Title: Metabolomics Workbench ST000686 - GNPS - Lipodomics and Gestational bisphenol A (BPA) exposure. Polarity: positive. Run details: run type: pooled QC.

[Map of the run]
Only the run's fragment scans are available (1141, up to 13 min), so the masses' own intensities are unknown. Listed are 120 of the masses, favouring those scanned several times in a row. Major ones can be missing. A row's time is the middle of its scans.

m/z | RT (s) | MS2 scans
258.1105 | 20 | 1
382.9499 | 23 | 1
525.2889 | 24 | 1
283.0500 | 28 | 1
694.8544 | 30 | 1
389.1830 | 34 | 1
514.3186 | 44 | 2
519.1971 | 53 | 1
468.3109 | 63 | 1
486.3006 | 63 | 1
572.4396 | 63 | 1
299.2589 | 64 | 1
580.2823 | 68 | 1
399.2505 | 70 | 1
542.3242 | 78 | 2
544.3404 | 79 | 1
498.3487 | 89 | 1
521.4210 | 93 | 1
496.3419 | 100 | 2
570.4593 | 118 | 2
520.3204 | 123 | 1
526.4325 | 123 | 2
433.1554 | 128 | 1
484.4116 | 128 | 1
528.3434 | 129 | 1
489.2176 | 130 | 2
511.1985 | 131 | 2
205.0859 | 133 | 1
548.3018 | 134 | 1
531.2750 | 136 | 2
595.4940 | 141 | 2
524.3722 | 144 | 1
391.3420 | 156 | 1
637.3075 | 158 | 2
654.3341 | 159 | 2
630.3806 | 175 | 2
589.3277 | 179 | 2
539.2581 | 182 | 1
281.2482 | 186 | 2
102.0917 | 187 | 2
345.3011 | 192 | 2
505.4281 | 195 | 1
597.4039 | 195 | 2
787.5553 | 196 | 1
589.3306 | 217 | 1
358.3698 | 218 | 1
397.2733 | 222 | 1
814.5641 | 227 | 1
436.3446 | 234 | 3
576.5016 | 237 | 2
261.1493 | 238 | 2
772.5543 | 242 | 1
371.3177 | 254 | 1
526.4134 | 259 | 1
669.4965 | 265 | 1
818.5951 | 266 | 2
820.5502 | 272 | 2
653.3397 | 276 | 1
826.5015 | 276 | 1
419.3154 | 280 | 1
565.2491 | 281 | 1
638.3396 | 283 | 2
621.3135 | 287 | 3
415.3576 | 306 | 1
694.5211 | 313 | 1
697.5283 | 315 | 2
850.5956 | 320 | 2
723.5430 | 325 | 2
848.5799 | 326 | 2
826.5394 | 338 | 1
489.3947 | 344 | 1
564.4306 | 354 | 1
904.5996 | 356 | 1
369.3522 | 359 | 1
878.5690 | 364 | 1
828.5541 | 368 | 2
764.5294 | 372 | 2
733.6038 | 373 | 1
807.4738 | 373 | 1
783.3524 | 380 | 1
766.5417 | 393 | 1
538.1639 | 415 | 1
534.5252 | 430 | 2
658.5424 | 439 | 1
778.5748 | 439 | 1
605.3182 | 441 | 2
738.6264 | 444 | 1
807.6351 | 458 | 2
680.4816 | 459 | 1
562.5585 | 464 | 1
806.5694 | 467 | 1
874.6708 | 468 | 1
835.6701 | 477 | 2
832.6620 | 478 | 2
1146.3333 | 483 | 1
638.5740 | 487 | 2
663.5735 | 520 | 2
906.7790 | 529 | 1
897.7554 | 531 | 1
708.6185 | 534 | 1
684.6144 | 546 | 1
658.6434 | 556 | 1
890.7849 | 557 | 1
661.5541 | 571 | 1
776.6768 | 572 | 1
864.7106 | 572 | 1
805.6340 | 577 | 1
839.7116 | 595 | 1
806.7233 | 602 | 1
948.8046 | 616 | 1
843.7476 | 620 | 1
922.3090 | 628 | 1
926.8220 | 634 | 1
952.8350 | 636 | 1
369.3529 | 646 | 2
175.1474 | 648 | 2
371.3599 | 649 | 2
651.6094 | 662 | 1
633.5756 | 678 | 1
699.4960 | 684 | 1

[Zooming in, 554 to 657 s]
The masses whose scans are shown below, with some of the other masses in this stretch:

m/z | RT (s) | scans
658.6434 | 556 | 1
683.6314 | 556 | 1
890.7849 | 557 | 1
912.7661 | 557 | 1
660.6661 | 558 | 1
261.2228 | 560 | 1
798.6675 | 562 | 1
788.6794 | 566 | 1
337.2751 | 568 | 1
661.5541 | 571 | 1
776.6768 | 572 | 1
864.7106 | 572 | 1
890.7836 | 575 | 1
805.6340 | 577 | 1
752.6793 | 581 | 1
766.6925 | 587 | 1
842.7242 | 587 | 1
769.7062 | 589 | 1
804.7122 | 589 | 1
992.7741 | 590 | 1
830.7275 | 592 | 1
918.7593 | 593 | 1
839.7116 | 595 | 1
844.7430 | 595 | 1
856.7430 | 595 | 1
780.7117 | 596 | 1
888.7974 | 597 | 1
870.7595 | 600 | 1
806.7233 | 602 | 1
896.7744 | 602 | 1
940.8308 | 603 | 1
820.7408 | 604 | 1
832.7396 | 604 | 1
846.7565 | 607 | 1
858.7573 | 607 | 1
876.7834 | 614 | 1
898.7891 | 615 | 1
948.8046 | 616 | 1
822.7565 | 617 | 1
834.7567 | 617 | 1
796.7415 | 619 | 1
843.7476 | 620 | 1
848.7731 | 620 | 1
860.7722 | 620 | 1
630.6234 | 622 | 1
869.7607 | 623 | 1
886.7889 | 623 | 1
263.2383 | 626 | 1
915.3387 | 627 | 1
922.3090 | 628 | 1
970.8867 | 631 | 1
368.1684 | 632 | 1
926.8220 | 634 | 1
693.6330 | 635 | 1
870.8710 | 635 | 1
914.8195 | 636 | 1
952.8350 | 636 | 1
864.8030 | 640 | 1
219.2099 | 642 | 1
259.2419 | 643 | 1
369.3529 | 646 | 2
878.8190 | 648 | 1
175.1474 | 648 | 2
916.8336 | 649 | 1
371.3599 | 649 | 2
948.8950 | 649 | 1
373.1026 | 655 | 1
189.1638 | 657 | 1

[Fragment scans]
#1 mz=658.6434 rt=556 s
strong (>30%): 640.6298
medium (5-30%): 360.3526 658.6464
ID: Ion formula probably C42H85NNaO2+. Another ion of the same compound would help confirm this.

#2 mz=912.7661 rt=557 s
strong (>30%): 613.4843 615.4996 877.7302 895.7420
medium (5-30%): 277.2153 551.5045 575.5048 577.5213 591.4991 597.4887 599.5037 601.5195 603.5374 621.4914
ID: Ion formula probably C57H102NO7+.
Annotated peaks: 895.7420 C57H99O7+ (NH3 lost); 877.7302 C57H97O6+ (H2O + NH3 lost); 615.4996 C39H67O5+; 613.4843 C39H65O5+; 603.5374 C39H71O4+; 601.5195 C39H69O4+; 599.5037 C39H67O4+; 597.4887 C39H65O4+; 591.4991 C37H67O5+; 577.5213 C37H69O4+; 575.5048 C37H67O4+; 551.5045 C35H67O4+; 277.2153 C18H29O2+

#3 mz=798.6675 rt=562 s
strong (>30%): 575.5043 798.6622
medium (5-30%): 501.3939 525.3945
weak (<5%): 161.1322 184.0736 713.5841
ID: Ion formula probably C50H88NO6+.
Annotated peaks: 798.6622 precursor; 713.5841 C49H77O3+; 575.5043 C37H67O4+; 525.3945 C34H53O4+; 501.3939 C32H53O4+; 161.1322 C12H17+

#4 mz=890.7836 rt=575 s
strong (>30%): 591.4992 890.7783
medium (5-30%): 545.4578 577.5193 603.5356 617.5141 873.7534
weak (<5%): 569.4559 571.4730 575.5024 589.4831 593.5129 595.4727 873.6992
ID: Ion formula probably C55H104NO7+.
Annotated peaks: 890.7783 precursor; 873.7534 C55H101O7+ (NH3 lost); 617.5141 C39H69O5+; 603.5356 C39H71O4+; 593.5129 C37H69O5+; 591.4992 C37H67O5+; 589.4831 C37H65O5+; 577.5193 C37H69O4+; 575.5024 C37H67O4+; 545.4578 C35H61O4+

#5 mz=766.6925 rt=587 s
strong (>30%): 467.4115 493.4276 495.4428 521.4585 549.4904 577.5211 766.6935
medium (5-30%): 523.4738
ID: [M+NH4]+ of TG 44:1, C47H88O6 (rule-based lipid annotation).
Annotated peaks: 766.6935 precursor; 577.5211 C37H69O4+ (C10H23NO2 lost); 549.4904 C35H65O4+; 523.4738 C33H63O4+; 521.4585 C33H61O4+; 495.4428 C31H59O4+; 493.4276 C31H57O4+; 467.4115 C29H55O4+

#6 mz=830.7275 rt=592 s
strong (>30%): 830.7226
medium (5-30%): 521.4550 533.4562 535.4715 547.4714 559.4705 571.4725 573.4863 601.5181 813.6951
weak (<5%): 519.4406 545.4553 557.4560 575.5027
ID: triacylglycerol; TG 49:4; C52H92O6; [M+NH4]+. Sum composition; the individual chains are not resolved.
Annotated peaks: 830.7226 precursor; 813.6951 C52H93O6+ (NH3 lost); 601.5181 C39H69O4+; 575.5027 C37H67O4+; 573.4863 C37H65O4+; 571.4725 C37H63O4+; 559.4705 C36H63O4+; 557.4560 C36H61O4+; 547.4714 C35H63O4+; 545.4553 C35H61O4+; 535.4715 C34H63O4+; 533.4562 C34H61O4+; 521.4550 C33H61O4+; 519.4406 C33H59O4+

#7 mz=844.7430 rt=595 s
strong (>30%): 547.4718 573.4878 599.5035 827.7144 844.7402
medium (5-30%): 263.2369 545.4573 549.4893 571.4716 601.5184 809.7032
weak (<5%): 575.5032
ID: Level 3: TG 50:4 | C53H94O6 | [M+NH4]+. Only the total of carbons and double bonds is known.
Annotated peaks: 844.7402 precursor; 827.7144 C53H95O6+ (NH3 lost); 809.7032 C53H93O5+ (H2O + NH3 lost); 601.5184 C39H69O4+; 599.5035 C39H67O4+; 575.5032 C37H67O4+; 573.4878 C37H65O4+; 571.4716 C37H63O4+; 549.4893 C35H65O4+; 547.4718 C35H63O4+; 545.4573 C35H61O4+; 263.2369 C18H31O+

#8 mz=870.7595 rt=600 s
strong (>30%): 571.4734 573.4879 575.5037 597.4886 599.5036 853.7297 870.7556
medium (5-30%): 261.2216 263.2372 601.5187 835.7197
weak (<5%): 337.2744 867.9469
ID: triacylglycerol; TG 52:5; C55H96O6; [M+NH4]+. Sum composition; the individual chains are not resolved.
Annotated peaks: 870.7556 precursor; 853.7297 C55H97O6+ (NH3 lost); 835.7197 C55H95O5+ (H2O + NH3 lost); 601.5187 C39H69O4+; 599.5036 C39H67O4+; 597.4886 C39H65O4+; 575.5037 C37H67O4+; 573.4879 C37H65O4+; 571.4734 C37H63O4+; 337.2744 C21H37O3+; 263.2372 C18H31O+; 261.2216 C18H29O+

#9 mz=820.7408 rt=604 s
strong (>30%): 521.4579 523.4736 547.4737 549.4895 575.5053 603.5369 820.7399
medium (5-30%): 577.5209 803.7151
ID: triacylglycerol; TG 48:2; C51H94O6; [M+NH4]+. Sum composition; the individual chains are not resolved.
Annotated peaks: 820.7399 precursor; 803.7151 C51H95O6+ (NH3 lost); 603.5369 C39H71O4+; 577.5209 C37H69O4+; 575.5053 C37H67O4+; 549.4895 C35H65O4+; 547.4737 C35H63O4+; 523.4736 C33H63O4+; 521.4579 C33H61O4+

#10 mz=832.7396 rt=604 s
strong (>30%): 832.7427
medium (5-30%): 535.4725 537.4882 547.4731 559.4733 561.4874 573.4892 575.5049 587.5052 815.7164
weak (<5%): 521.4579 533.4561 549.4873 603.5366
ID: Lipid: TG 49:3 (C52H94O6, [M+NH4]+). Sum composition; the individual chains are not resolved.
Annotated peaks: 832.7427 precursor; 815.7164 C52H95O6+ (NH3 lost); 603.5366 C39H71O4+; 587.5052 C38H67O4+; 575.5049 C37H67O4+; 573.4892 C37H65O4+; 561.4874 C36H65O4+; 559.4733 C36H63O4+; 549.4873 C35H65O4+; 547.4731 C35H63O4+; 537.4882 C34H65O4+; 535.4725 C34H63O4+; 533.4561 C34H61O4+; 521.4579 C33H61O4+

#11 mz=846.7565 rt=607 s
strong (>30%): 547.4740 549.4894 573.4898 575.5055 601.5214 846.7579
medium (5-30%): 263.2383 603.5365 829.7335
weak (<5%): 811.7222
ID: Lipid: TG 50:3 (C53H96O6, [M+NH4]+). Only the total of carbons and double bonds is known.
Annotated peaks: 846.7579 precursor; 829.7335 C53H97O6+ (NH3 lost); 811.7222 C53H95O5+ (H2O + NH3 lost); 603.5365 C39H71O4+; 601.5214 C39H69O4+; 575.5055 C37H67O4+; 573.4898 C37H65O4+; 549.4894 C35H65O4+; 547.4740 C35H63O4+; 263.2383 C18H31O+

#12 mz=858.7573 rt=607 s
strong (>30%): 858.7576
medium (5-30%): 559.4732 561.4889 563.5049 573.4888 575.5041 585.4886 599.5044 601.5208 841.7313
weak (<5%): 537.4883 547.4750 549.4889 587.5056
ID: Lipid: TG 51:4 (C54H96O6, [M+NH4]+).
Annotated peaks: 858.7576 precursor; 841.7313 C54H97O6+ (NH3 lost); 601.5208 C39H69O4+; 599.5044 C39H67O4+; 587.5056 C38H67O4+; 585.4886 C38H65O4+; 575.5041 C37H67O4+; 573.4888 C37H65O4+; 563.5049 C36H67O4+; 561.4889 C36H65O4+; 559.4732 C36H63O4+; 549.4889 C35H65O4+; 547.4750 C35H63O4+; 537.4883 C34H65O4+

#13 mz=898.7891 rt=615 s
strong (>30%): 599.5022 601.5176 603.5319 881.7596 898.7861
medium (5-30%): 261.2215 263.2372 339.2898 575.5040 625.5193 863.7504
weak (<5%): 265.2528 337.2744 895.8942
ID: triacylglycerol; TG 54:5; C57H100O6; [M+NH4]+. Sum composition; the individual chains are not resolved.
Annotated peaks: 898.7861 precursor; 881.7596 C57H101O6+ (NH3 lost); 863.7504 C57H99O5+ (H2O + NH3 lost); 625.5193 C41H69O4+; 603.5319 C39H71O4+; 601.5176 C39H69O4+; 599.5022 C39H67O4+; 575.5040 C37H67O4+; 339.2898 C21H39O3+; 337.2744 C21H37O3+; 265.2528 C18H33O+; 263.2372 C18H31O+; 261.2215 C18H29O+

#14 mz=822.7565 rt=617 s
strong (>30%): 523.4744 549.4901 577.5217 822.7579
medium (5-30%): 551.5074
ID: Lipid: TG 48:1 (C51H96O6, [M+NH4]+). Only the total of carbons and double bonds is known.
Annotated peaks: 822.7579 precursor; 577.5217 C37H69O4+; 551.5074 C35H67O4+; 549.4901 C35H65O4+; 523.4744 C33H63O4+

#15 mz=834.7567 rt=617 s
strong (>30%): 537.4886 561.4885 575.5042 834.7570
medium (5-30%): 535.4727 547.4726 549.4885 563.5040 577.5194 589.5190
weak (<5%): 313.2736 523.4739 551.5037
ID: [M+NH4]+ of TG 49:2, C52H96O6 (rule-based lipid annotation).
Annotated peaks: 834.7570 precursor; 589.5190 C38H69O4+; 577.5194 C37H69O4+; 575.5042 C37H67O4+; 563.5040 C36H67O4+; 561.4885 C36H65O4+; 551.5037 C35H67O4+; 549.4885 C35H65O4+; 547.4726 C35H63O4+; 537.4886 C34H65O4+; 535.4727 C34H63O4+; 523.4739 C33H63O4+; 313.2736 C19H37O3+

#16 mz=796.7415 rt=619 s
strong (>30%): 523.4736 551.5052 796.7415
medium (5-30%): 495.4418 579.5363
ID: [M+NH4]+ of TG 46:0, C49H94O6 (rule-based lipid annotation).
Annotated peaks: 796.7415 precursor; 579.5363 C37H71O4+; 551.5052 C35H67O4+; 523.4736 C33H63O4+; 495.4418 C31H59O4+

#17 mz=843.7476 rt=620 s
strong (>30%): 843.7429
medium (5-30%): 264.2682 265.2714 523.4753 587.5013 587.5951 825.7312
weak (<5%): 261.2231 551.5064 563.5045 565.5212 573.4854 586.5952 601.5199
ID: The ion is C54H99O6+. Another ion of the same compound would help confirm this. Estimated probability 0.94.
Annotated peaks: 843.7429 precursor; 825.7312 C54H97O5+ (H2O lost); 601.5199 C39H69O4+; 587.5013 C38H67O4+; 573.4854 C37H65O4+; 565.5212 C36H69O4+; 563.5045 C36H67O4+; 551.5064 C35H67O4+; 523.4753 C33H63O4+; 261.2231 C18H29O+

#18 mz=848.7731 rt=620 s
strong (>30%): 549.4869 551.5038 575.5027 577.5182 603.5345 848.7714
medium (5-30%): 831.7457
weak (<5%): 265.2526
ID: Level 3: TG 50:2 | C53H98O6 | [M+NH4]+.
Annotated peaks: 848.7714 precursor; 831.7457 C53H99O6+ (NH3 lost); 603.5345 C39H71O4+; 577.5182 C37H69O4+; 575.5027 C37H67O4+; 551.5038 C35H67O4+; 549.4869 C35H65O4+; 265.2526 C18H33O+

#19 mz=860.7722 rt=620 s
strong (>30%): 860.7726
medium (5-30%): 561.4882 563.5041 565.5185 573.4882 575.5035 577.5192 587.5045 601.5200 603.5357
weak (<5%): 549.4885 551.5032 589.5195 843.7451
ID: Level 3: TG 51:3 | C54H98O6 | [M+NH4]+.
Annotated peaks: 860.7726 precursor; 843.7451 C54H99O6+ (NH3 lost); 603.5357 C39H71O4+; 601.5200 C39H69O4+; 589.5195 C38H69O4+; 587.5045 C38H67O4+; 577.5192 C37H69O4+; 575.5035 C37H67O4+; 573.4882 C37H65O4+; 565.5185 C36H69O4+; 563.5041 C36H67O4+; 561.4882 C36H65O4+; 551.5032 C35H67O4+; 549.4885 C35H65O4+

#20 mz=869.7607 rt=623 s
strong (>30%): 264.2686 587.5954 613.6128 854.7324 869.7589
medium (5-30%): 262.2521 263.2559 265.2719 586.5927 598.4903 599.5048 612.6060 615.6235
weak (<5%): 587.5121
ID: The ion is C56H101O6+. Another ion of the same compound would help confirm this.

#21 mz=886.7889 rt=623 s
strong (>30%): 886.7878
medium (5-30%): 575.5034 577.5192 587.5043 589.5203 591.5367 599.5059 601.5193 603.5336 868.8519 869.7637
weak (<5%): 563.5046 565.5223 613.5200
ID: triacylglycerol; TG 53:4; C56H100O6; [M+NH4]+. Sum composition; the individual chains are not resolved.
Annotated peaks: 886.7878 precursor; 869.7637 C56H101O6+ (NH3 lost); 613.5200 C40H69O4+; 603.5336 C39H71O4+; 601.5193 C39H69O4+; 599.5059 C39H67O4+; 591.5367 C38H71O4+; 589.5203 C38H69O4+; 587.5043 C38H67O4+; 577.5192 C37H69O4+; 575.5034 C37H67O4+; 563.5046 C36H67O4+

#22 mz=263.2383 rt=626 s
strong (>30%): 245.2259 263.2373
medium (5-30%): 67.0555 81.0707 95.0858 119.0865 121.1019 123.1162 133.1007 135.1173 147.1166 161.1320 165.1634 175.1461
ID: Tentatively the lipid FA 18:2 (C18H32O2, [M+H-H2O]+). Estimated probability 0.67.
Annotated peaks: 263.2373 precursor; 245.2259 C18H29+ (H2O lost); 165.1634 C12H21+ (C6H10O lost); 161.1320 C12H17+ (C6H14O lost); 147.1166 C11H15+ (C7H16O lost); 135.1173 C10H15+ (C8H16O lost); 133.1007 C10H13+ (C8H18O lost); 123.1162 C9H15+ (C9H16O lost); 121.1019 C9H13+ (C9H18O lost); 119.0865 C9H11+ (C9H20O lost); 95.0858 C7H11+ (C11H20O lost); 81.0707 C6H9+ (C12H22O lost); 67.0555 C5H7+ (C13H24O lost)

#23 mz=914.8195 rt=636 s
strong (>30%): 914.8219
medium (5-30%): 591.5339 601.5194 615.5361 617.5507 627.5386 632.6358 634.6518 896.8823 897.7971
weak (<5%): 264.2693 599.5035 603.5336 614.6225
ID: The ion is C58H108NO6+. Estimated probability 0.99. Class: Glycerolipids.
Annotated peaks: 914.8219 precursor; 897.7971 C58H105O6+ (NH3 lost); 634.6518 C42H84NO2+; 632.6358 C42H82NO2+; 627.5386 C41H71O4+; 617.5507 C40H73O4+; 615.5361 C40H71O4+; 614.6225 C42H80NO+; 603.5336 C39H71O4+; 601.5194 C39H69O4+; 599.5035 C39H67O4+; 591.5339 C38H71O4+; 264.2693 C18H34N+

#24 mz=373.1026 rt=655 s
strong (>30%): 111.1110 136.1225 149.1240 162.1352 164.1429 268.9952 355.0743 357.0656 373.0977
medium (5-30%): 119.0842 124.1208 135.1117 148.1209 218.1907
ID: By mass alone: 135.1117 C5H15N2O2+.

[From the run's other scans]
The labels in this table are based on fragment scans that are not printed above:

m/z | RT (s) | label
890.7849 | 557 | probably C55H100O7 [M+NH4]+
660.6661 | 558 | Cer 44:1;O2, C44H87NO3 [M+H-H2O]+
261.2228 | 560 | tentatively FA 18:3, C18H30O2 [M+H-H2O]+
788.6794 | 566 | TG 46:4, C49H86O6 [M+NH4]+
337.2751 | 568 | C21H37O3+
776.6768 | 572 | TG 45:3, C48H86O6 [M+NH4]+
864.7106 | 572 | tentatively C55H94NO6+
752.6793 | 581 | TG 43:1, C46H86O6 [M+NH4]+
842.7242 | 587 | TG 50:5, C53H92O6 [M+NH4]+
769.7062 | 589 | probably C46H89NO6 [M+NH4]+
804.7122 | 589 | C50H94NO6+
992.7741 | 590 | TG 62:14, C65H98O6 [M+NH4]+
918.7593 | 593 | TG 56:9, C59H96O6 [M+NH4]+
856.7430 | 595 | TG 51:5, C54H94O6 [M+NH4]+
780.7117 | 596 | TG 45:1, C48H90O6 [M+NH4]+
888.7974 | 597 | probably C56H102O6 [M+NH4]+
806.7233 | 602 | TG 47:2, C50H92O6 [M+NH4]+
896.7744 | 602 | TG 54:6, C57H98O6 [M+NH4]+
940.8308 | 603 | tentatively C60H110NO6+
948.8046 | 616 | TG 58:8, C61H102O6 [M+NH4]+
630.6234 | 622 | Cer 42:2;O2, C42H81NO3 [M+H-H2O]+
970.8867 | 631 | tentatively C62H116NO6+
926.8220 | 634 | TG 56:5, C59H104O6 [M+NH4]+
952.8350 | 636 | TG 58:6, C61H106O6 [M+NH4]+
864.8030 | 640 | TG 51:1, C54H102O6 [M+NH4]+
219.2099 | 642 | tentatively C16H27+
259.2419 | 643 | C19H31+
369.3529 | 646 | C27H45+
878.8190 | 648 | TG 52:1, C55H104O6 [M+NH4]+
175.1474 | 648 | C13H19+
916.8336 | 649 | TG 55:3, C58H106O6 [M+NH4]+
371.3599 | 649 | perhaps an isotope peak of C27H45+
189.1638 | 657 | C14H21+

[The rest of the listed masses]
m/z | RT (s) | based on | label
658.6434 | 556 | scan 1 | tentatively C42H85NNaO2+
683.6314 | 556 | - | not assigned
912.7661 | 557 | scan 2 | tentatively C57H102NO7+
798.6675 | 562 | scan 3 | tentatively C50H88NO6+
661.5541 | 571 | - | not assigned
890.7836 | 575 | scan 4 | tentatively C55H104NO7+
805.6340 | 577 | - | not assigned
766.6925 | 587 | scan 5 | TG 44:1, C47H88O6 [M+NH4]+
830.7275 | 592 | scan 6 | TG 49:4, C52H92O6 [M+NH4]+
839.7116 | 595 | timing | probably [M+H]+ of the molecule that gives 856.7430 (TG 51:5)
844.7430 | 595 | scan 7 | TG 50:4, C53H94O6 [M+NH4]+
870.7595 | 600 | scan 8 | TG 52:5, C55H96O6 [M+NH4]+
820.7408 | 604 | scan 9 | TG 48:2, C51H94O6 [M+NH4]+
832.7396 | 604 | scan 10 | TG 49:3, C52H94O6 [M+NH4]+
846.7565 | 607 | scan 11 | TG 50:3, C53H96O6 [M+NH4]+
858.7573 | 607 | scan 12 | TG 51:4, C54H96O6 [M+NH4]+
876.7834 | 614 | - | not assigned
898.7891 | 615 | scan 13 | TG 54:5, C57H100O6 [M+NH4]+
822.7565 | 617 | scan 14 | TG 48:1, C51H96O6 [M+NH4]+
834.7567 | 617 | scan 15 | TG 49:2, C52H96O6 [M+NH4]+
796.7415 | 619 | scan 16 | TG 46:0, C49H94O6 [M+NH4]+
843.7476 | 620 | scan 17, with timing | probably [M+H]+ of the molecule that gives 860.7722 (TG 51:3)
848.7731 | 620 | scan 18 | TG 50:2, C53H98O6 [M+NH4]+
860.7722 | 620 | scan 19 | TG 51:3, C54H98O6 [M+NH4]+
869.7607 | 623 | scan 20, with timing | probably [M+H]+ of the molecule that gives 886.7889 (TG 53:4)
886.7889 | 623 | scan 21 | TG 53:4, C56H100O6 [M+NH4]+
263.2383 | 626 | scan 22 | tentatively FA 18:2, C18H32O2 [M+H-H2O]+
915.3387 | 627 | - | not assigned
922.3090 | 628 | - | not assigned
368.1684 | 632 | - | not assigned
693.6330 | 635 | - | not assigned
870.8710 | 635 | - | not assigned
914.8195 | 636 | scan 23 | C58H108NO6+
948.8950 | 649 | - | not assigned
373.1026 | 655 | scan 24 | not assigned

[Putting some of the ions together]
- At 595 s, 2 masses probably come from one molecule, TG 51:5 (C54H94O6): 856.7430 [M+NH4]+ and 839.7116 [M+H]+.
- At 620 s, 2 masses probably come from one molecule, TG 51:3 (C54H98O6): 860.7722 [M+NH4]+ and 843.7476 [M+H]+.
- At 623 s, 2 masses probably come from one molecule, TG 53:4 (C56H100O6): 886.7889 [M+NH4]+ and 869.7607 [M+H]+.